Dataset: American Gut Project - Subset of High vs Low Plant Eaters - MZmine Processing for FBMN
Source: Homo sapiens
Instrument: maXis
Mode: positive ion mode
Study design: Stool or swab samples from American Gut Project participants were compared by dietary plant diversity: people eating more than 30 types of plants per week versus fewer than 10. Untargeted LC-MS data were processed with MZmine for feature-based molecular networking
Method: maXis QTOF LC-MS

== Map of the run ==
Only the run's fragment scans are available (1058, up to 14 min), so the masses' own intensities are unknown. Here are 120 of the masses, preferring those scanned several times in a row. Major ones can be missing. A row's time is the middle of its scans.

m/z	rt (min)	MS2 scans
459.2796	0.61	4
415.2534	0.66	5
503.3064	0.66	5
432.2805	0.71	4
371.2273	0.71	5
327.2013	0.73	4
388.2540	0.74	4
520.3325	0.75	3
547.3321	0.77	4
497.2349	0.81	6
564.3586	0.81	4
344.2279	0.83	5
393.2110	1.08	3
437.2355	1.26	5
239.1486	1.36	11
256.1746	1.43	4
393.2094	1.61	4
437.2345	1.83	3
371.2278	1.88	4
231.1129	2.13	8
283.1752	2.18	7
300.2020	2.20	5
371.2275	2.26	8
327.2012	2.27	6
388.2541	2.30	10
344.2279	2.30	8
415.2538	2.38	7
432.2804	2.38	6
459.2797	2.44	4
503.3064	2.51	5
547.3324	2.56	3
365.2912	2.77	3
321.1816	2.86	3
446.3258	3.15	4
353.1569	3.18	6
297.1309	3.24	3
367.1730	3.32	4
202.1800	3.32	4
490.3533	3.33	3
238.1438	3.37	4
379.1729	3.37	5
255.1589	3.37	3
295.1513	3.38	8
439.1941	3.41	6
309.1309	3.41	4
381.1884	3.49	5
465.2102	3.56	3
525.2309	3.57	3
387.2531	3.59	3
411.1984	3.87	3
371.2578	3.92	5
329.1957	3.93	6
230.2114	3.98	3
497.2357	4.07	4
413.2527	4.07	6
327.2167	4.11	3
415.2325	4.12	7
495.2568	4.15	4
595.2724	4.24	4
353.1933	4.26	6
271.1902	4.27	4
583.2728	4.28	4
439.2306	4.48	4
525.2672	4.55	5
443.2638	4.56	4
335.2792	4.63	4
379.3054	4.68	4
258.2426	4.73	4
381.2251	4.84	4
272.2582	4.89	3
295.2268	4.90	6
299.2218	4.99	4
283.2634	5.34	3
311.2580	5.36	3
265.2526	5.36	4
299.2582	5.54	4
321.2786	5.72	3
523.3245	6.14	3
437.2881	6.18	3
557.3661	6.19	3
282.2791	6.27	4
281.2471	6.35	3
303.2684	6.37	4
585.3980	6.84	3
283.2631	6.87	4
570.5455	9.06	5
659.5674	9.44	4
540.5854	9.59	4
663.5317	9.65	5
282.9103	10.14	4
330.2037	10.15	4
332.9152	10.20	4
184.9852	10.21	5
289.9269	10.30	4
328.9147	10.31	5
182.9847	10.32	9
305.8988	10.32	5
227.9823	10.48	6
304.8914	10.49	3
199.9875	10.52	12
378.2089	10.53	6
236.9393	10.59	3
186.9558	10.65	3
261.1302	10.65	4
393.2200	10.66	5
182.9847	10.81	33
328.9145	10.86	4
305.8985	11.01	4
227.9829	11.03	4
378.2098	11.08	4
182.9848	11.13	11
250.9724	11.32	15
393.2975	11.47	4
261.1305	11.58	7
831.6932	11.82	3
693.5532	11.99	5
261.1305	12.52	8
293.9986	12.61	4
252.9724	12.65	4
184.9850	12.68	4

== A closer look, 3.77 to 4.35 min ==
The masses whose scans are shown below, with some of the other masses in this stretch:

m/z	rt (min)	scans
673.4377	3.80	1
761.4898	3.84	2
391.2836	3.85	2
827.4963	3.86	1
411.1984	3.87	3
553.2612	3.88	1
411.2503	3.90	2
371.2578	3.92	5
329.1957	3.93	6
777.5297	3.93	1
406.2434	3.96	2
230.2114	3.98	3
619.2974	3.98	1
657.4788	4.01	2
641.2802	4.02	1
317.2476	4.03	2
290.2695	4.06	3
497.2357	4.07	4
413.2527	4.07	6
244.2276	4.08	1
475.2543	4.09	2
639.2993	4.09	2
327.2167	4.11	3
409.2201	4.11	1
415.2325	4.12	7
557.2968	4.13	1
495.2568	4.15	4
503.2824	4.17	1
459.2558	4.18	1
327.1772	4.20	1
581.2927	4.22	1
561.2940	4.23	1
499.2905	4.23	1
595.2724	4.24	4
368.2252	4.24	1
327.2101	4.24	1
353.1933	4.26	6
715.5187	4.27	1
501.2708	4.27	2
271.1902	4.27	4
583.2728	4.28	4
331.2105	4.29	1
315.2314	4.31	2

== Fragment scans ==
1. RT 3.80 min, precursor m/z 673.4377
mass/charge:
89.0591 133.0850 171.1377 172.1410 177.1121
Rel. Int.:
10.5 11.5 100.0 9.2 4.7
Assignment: [M+H]+ of C32H64O14; best candidate, uncertain: CCCCCCCC(=O)OCCOCCOCCOCCOCCOCCOCCOCCOCCOCCOCCOCCO. Estimated probability 0.69. Likely class: Fatty Acyls.
Assigned peaks: 177.1121 C8H17O4+; 171.1377 C10H19O2+; 133.0850 C6H13O3+; 89.0591 C4H9O2+
Possible structures for C32H64O14 [M+H]+ (probability): CCCCCCCC(=O)OCCOCCOCCOCCOCCOCCOCCOCCOCCOCCOCCOCCO 69%; CCCCC(CC)C(=O)OCCOCCOCCOCCOCCOCCOCCOCCOCCOCCOCCOCCO 8%; other 23%

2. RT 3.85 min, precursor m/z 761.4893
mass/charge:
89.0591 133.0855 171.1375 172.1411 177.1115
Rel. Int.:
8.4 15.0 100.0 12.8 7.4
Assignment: [M+H]+ of C36H72O16; best candidate, uncertain: CCCCCCCC(=O)OCCOCCOCCOCCOCCOCCOCCOCCOCCOCCOCCOCCOCCOCCO. Estimated probability 0.70. Likely class: Fatty Acyls.
Assigned peaks: 177.1115 C8H17O4+; 171.1375 C10H19O2+; 133.0855 C6H13O3+; 89.0591 C4H9O2+
Possible structures for C36H72O16 [M+H]+ (probability): CCCCCCCC(=O)OCCOCCOCCOCCOCCOCCOCCOCCOCCOCCOCCOCCOCCOCCO 70%; CCCCC(CC)C(=O)OCCOCCOCCOCCOCCOCCOCCOCCOCCOCCOCCOCCOCCOCCO 6%; other 24%

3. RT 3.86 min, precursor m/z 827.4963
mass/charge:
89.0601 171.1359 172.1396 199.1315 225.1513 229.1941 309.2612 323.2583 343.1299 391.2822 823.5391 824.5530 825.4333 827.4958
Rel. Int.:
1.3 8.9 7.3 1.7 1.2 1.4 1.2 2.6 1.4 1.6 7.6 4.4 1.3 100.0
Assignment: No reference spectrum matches. Formula: undetermined.

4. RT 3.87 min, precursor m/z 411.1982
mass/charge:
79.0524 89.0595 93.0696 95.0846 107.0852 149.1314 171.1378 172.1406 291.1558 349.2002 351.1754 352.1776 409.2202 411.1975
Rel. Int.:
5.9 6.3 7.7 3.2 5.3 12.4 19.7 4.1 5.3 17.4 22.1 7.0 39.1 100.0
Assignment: Ion C19H32NaO8+, likely [M+Na]+ of C19H32O8; structure open. Estimated probability 0.87.
Assigned peaks: 411.1975 C19H32NaO8+ (precursor); 351.1754 C17H28NaO6+ loss of C2H4O2; 291.1558 C15H24NaO4+; 171.1378 C10H19O2+; 149.1314 C11H17+; 107.0852 C8H11+; 95.0846 C7H11+; 93.0696 C7H9+; 89.0595 C4H9O2+

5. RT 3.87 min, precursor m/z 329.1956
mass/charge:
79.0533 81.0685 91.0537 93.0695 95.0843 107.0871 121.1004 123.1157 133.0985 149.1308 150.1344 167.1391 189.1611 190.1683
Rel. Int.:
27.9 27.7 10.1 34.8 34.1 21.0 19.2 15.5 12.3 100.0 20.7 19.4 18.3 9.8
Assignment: Best ion formula, uncertain: C17H29O6+. Estimated probability 0.81.
Assigned peaks: 149.1308 C11H17+; 123.1157 C9H15+; 121.1004 C9H13+; 95.0843 C7H11+; 93.0695 C7H9+; 91.0537 C7H7+; 81.0685 C6H9+; 79.0533 C6H7+
Possible structures for C17H28O6 [M+H]+ (probability): 2-(1-adamantylmethoxy)-6-(hydroxymethyl)oxane-3,4,5-triol, OCC1OC(OCC23CC4CC(CC(C4)C2)C3)C(O)C(O)C1O 10%; other 90%

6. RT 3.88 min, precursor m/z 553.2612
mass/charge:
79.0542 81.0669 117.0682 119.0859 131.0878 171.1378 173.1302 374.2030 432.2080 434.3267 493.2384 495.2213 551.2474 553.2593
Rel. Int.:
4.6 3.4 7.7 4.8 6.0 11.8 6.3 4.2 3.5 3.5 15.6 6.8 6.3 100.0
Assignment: Composition C26H42NaO11+; not identified further. Estimated probability 0.93.
Assigned peaks: 553.2593 C26H42NaO11+ (precursor); 493.2384 C24H38NaO9+ loss of C2H4O2; 171.1378 C10H19O2+; 119.0859 C9H11+; 79.0542 C6H7+

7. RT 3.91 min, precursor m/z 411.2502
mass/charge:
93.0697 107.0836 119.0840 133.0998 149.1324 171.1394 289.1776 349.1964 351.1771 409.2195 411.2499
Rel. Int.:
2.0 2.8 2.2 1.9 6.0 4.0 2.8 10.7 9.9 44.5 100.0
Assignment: Best ion formula, uncertain: C24H36NaO4+. This ion alone may not settle the call.

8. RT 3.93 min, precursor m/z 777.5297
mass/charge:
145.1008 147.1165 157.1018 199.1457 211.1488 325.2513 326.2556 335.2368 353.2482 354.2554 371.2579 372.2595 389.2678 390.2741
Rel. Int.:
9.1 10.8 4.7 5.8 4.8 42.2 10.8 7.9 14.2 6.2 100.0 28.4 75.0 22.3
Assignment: Composition C48H73O8+; not identified further.

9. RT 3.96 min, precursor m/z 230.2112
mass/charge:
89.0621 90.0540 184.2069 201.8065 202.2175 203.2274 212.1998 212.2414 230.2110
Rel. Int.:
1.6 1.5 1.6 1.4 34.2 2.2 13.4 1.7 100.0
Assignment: Composition C13H28NO2+; not identified further. A better scan would help confirm this.

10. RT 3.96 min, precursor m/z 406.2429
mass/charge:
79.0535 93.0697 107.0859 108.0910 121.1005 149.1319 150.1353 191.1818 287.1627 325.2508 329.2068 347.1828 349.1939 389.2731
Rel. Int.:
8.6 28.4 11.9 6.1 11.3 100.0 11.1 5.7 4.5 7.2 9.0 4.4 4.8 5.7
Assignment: Best ion formula, uncertain: C19H36NO8+. Estimated probability 0.79.
Assigned peaks: 287.1627 C18H23O3+; 149.1319 C11H17+; 121.1005 C9H13+; 107.0859 C8H11+; 93.0697 C7H9+; 79.0535 C6H7+

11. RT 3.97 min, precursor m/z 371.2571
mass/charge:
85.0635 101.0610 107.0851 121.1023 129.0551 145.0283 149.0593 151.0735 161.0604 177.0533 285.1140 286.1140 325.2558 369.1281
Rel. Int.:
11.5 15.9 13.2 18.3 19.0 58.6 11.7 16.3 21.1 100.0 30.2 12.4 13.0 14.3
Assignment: Composition C24H35O3+; not identified further. A better scan would help confirm this. Estimated probability 0.91.
Assigned peaks: 177.0533 C10H9O3+; 149.0593 C9H9O2+; 145.0283 C9H5O2+; 107.0851 C8H11+; 85.0635 C5H9O+
Possible structures (probability): 3,12-Diketocholanic acid, CC(CCC(=O)O)C1CCC2C3CCC4CC(=O)CCC4(C)C3CC(=O)C12C as [M+H-H2O]+ 31%; 3-alpha-7-beta-12-keto, CC(CCC(=O)O)C1CCC2C3C(O)CC4CC(O)CCC4(C)C3CC(=O)C12C as [M+H-2H2O]+ 3%; other 66%

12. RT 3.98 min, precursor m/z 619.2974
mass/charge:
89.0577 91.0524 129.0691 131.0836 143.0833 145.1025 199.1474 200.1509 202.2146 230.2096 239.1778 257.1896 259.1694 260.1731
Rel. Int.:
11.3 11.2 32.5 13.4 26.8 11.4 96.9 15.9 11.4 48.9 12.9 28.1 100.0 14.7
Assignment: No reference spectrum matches. Formula: undetermined. By mass alone: 129.0691 C10H9+.

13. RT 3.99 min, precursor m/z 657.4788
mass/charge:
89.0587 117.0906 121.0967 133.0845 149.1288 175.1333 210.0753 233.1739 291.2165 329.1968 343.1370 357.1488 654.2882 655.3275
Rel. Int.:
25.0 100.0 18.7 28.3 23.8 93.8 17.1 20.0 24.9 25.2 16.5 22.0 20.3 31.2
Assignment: [M+H]+ of C33H68O12, probably PPG (11), CC(O)COC(C)COC(C)COC(C)COC(C)COC(C)COC(C)COC(C)COC(C)COC(C)COC(C)CO.

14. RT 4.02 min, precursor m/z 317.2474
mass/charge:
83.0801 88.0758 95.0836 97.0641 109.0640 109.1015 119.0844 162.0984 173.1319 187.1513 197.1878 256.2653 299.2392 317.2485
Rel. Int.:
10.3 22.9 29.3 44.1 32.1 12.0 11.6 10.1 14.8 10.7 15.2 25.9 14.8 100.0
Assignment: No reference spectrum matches. Formula: undetermined. By mass alone: 173.1319 C13H17+, 119.0844 C9H11+, 109.0640 C7H9O+, 97.0641 C6H9O+, 88.0758 C4H10NO+.

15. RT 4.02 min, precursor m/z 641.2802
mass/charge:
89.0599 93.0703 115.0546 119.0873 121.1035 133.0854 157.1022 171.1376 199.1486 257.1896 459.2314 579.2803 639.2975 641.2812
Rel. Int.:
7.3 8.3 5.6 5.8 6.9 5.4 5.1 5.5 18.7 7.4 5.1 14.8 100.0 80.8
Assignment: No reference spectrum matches. Formula: undetermined. By mass alone: 171.1376 C10H19O2+, 133.0854 C6H13O3+, 89.0599 C4H9O2+.

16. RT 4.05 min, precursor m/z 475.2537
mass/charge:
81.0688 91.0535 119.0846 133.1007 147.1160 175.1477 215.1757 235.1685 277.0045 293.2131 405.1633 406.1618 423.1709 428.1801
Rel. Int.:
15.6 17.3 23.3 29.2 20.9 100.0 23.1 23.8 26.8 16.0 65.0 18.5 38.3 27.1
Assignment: Best ion formula, uncertain: C23H39O10+. This ion alone may not settle the call. Estimated probability 0.76.
Assigned peaks: 235.1685 C15H23O2+; 175.1477 C13H19+; 147.1160 C11H15+; 133.1007 C10H13+; 119.0846 C9H11+; 91.0535 C7H7+; 81.0688 C6H9+

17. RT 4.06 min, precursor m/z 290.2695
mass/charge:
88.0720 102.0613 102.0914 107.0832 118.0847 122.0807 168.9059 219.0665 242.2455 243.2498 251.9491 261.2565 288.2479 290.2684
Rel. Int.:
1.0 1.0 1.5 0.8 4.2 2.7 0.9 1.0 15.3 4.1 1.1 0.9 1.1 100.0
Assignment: Best ion formula, uncertain: C16H36NO3+. A better scan would help confirm this.

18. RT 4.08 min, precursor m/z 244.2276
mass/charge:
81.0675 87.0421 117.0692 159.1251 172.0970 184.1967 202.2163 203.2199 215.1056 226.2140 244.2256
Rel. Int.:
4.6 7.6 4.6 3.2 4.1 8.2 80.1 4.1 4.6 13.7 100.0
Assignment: Ion C14H30NO2+, likely [M+H]+ of C14H29NO2; structure open. A better scan would help confirm this. Estimated probability 0.87.
Assigned peaks: 244.2256 C14H30NO2+ (precursor); 202.2163 C12H28NO+ loss of C2H2O

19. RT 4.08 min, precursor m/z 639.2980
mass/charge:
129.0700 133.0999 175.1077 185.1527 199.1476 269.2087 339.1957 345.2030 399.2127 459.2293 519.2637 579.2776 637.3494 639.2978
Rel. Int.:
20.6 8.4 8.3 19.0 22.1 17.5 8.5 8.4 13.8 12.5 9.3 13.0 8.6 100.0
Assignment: Best ion formula, uncertain: C30H48NaO13+.

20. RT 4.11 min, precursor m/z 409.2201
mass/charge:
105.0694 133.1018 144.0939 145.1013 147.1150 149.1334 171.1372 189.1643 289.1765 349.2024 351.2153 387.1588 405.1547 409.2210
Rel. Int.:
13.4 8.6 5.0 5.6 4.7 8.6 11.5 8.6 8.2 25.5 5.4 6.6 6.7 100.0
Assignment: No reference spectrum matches. Formula: undetermined. By mass alone: 171.1372 C10H19O2+, 105.0694 C8H9+.

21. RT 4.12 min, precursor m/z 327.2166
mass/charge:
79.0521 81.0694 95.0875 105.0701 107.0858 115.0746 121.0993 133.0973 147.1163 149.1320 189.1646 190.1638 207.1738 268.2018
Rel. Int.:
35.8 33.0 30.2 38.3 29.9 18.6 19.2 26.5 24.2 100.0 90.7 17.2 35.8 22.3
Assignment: Best ion formula, uncertain: C18H31O5+.

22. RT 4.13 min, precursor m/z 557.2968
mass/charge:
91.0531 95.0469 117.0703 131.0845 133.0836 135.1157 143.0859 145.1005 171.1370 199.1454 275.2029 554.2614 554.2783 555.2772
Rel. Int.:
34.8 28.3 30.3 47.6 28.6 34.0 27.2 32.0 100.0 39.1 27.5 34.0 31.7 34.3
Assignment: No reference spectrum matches. Formula: undetermined. By mass alone: 171.1370 C10H19O2+, 145.1005 C11H13+, 135.1157 C10H15+, 131.0845 C10H11+.

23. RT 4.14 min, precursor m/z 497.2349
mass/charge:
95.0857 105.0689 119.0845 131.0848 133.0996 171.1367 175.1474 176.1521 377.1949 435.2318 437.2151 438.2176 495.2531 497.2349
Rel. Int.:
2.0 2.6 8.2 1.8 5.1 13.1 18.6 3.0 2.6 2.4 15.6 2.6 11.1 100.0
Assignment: Best ion formula, uncertain: C23H38NaO10+. Estimated probability 0.68.
Assigned peaks: 497.2349 C23H38NaO10+ (precursor); 437.2151 C23H33O8+; 435.2318 C22H36NaO7+ loss of CH2O3; 377.1949 C21H29O6+; 175.1474 C13H19+; 171.1367 C10H19O2+; 133.0996 C10H13+; 131.0848 C10H11+; 119.0845 C9H11+; 105.0689 C8H9+; 95.0857 C7H11+

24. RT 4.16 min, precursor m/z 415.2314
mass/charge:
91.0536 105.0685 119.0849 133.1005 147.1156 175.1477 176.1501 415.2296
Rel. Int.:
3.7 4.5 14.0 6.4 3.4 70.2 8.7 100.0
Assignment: Ion C21H35O8+, likely [M+H]+ of C21H34O8; structure open. Estimated probability 0.90.
Assigned peaks: 415.2296 C21H35O8+ (precursor); 175.1477 C13H19+; 147.1156 C11H15+; 133.1005 C10H13+; 119.0849 C9H11+; 105.0685 C8H9+; 91.0536 C7H7+
Possible structures for C21H34O8 [M+H]+ (probability): CC(=O)OC(C)C=CC1=C(C)CC(OC2OC(CO)C(O)C(O)C2O)CC1(C)C (in silico) 11%; other 89%

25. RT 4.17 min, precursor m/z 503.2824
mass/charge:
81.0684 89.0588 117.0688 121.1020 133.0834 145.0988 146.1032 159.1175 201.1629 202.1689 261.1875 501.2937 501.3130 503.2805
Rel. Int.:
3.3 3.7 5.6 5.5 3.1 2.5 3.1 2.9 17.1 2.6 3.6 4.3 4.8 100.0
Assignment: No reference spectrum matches. Formula: undetermined. By mass alone: 117.0688 C9H9+, 89.0588 C4H9O2+. Often a marker: 89.0588 (polyethylene glycol unit); isomers are possible.

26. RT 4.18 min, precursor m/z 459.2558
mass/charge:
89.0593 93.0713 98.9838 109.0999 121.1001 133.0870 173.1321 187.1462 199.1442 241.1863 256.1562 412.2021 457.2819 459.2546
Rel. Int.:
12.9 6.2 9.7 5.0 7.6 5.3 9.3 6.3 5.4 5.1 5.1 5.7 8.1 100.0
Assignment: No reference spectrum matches. Formula: undetermined. By mass alone: 173.1321 C13H17+, 121.1001 C9H13+, 89.0593 C4H9O2+. Often a marker: 89.0593 (polyethylene glycol unit); isomers are possible.

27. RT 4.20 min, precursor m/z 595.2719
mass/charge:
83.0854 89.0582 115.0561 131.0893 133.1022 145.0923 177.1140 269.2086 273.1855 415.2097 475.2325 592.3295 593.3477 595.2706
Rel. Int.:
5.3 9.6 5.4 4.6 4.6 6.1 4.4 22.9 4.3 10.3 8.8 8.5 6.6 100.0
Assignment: Best ion formula, uncertain: C28H44NaO12+. A better scan would help confirm this.

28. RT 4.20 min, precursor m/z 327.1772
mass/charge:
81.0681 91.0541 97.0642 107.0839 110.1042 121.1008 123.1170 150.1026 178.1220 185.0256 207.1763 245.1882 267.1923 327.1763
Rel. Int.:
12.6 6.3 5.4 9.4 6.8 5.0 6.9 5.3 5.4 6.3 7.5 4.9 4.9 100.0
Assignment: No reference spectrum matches. Formula: undetermined. By mass alone: 121.1008 C9H13+, 97.0642 C6H9O+, 91.0541 C7H7+. Often a marker: 91.0541 (benzyl or tropylium); isomers are possible.

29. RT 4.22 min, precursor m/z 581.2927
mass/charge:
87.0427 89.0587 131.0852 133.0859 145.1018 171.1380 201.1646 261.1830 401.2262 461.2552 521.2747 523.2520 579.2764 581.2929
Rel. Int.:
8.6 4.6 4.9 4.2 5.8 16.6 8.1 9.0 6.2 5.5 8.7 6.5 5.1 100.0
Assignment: Best ion formula, uncertain: C28H46NaO11+. A better scan would help confirm this.

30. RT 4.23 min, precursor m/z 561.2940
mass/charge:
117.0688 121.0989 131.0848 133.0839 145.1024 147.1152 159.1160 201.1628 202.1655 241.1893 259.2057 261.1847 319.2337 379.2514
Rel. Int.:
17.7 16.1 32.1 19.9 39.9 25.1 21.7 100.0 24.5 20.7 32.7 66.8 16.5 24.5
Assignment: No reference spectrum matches. Formula: undetermined. By mass alone: 159.1160 C12H15+, 131.0848 C10H11+, 117.0688 C9H9+.

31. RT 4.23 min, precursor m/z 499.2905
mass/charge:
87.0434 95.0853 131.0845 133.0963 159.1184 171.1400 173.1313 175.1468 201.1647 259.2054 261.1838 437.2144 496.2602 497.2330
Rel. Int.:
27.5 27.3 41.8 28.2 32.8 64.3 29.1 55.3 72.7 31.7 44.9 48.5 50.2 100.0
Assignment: Best ion formula, uncertain: C26H43O9+. A better scan would help confirm this.

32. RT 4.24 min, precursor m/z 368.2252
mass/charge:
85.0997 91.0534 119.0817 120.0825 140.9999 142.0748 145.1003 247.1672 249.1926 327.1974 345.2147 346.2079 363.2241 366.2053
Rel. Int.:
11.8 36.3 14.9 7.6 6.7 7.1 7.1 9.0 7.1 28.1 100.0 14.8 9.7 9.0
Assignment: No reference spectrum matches. Formula: undetermined. By mass alone: 145.1003 C11H13+, 91.0534 C7H7+. Often a marker: 91.0534 (benzyl or tropylium); isomers are possible.

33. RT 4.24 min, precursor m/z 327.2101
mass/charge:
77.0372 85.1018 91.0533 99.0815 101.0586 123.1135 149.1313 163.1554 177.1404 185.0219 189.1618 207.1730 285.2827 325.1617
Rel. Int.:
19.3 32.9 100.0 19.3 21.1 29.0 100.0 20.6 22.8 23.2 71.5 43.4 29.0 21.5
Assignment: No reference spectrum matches. Formula: undetermined. By mass alone: 149.1313 C11H17+, 91.0533 C7H7+. Often a marker: 91.0533 (benzyl or tropylium); isomers are possible.

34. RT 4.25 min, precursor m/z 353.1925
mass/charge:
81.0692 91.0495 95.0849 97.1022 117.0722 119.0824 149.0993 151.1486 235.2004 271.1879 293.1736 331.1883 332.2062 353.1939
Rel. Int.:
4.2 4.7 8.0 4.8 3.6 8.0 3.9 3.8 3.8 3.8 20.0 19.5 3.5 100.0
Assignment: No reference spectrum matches. Formula: undetermined. By mass alone: 95.0849 C7H11+, 81.0692 C6H9+.

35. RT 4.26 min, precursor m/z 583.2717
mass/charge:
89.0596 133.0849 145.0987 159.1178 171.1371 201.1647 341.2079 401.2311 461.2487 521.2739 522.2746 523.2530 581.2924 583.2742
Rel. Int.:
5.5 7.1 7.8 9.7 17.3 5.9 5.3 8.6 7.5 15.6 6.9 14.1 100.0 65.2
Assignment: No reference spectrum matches. Formula: undetermined. By mass alone: 171.1371 C10H19O2+, 133.0849 C6H13O3+, 89.0596 C4H9O2+.

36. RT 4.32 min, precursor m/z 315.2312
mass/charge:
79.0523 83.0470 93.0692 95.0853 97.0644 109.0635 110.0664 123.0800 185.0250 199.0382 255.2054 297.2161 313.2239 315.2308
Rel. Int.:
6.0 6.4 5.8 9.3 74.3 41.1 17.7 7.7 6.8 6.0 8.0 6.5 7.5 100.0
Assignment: Composition C21H31O2+; not identified further. Estimated probability 1.00.
Assigned peaks: 123.0800 C8H11O+; 109.0635 C7H9O+; 97.0644 C6H9O+; 95.0853 C7H11+; 93.0692 C7H9+
Possible structures for C21H30O2 [M+H]+ (probability): progesterone, CC(=O)C1CCC2C3CCC4=CC(=O)CCC4(C)C3CCC12C 23%; CC12CCC(=O)C=C1CCC1C2CCC2(C)C(C)(O)CC3CC312 5%; Vinyltestosterone, C=CC1(O)CCC2C3CCC4=CC(=O)CCC4(C)C3CCC21C 4%; other 68%

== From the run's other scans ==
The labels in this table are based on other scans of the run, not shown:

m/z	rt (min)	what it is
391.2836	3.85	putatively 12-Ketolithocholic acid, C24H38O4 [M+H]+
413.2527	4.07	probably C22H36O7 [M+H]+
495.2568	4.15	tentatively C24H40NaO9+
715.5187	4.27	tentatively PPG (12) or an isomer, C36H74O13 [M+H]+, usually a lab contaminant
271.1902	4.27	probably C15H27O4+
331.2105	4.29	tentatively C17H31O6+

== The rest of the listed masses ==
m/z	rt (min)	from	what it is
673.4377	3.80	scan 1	tentatively CCCCCCCC(=O)OCCOCCOCCOCCOCCOCCOCCOCCOCCOCCOCCOCCO, C32H64O14 [M+H]+, usually a lab contaminant
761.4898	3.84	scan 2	tentatively CCCCCCCC(=O)OCCOCCOCCOCCOCCOCCOCCOCCOCCOCCOCCOCCOCCOCCO, C36H72O16 [M+H]+, usually a lab contaminant
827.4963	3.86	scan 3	unassigned
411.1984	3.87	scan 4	probably C19H32O8 [M+Na]+
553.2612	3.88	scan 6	C26H42NaO11+
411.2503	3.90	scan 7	tentatively C24H36NaO4+
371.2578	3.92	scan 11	probably C24H35O3+
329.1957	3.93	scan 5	tentatively C17H29O6+
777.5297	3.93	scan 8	probably C48H73O8+
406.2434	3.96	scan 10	tentatively C19H36NO8+
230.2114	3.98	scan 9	probably C13H28NO2+
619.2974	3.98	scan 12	unassigned
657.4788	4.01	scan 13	likely PPG (11), C33H68O12 [M+H]+, usually a lab contaminant
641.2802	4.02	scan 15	unassigned
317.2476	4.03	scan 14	unassigned
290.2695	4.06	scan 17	tentatively C16H36NO3+
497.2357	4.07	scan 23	tentatively C23H38NaO10+
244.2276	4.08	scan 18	probably C14H29NO2 [M+H]+
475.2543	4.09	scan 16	tentatively C23H39O10+
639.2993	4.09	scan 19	tentatively C30H48NaO13+
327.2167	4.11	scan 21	tentatively C18H31O5+
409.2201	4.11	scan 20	unassigned
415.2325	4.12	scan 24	probably C21H34O8 [M+H]+
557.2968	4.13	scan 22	unassigned
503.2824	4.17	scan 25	unassigned
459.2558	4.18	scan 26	unassigned
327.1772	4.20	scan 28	unassigned
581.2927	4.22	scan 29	tentatively C28H46NaO11+
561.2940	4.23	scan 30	unassigned
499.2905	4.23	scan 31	tentatively C26H43O9+
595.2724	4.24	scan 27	tentatively C28H44NaO12+
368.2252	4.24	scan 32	unassigned
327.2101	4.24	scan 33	unassigned
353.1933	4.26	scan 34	unassigned
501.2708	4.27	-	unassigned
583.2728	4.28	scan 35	unassigned
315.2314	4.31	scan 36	C21H31O2+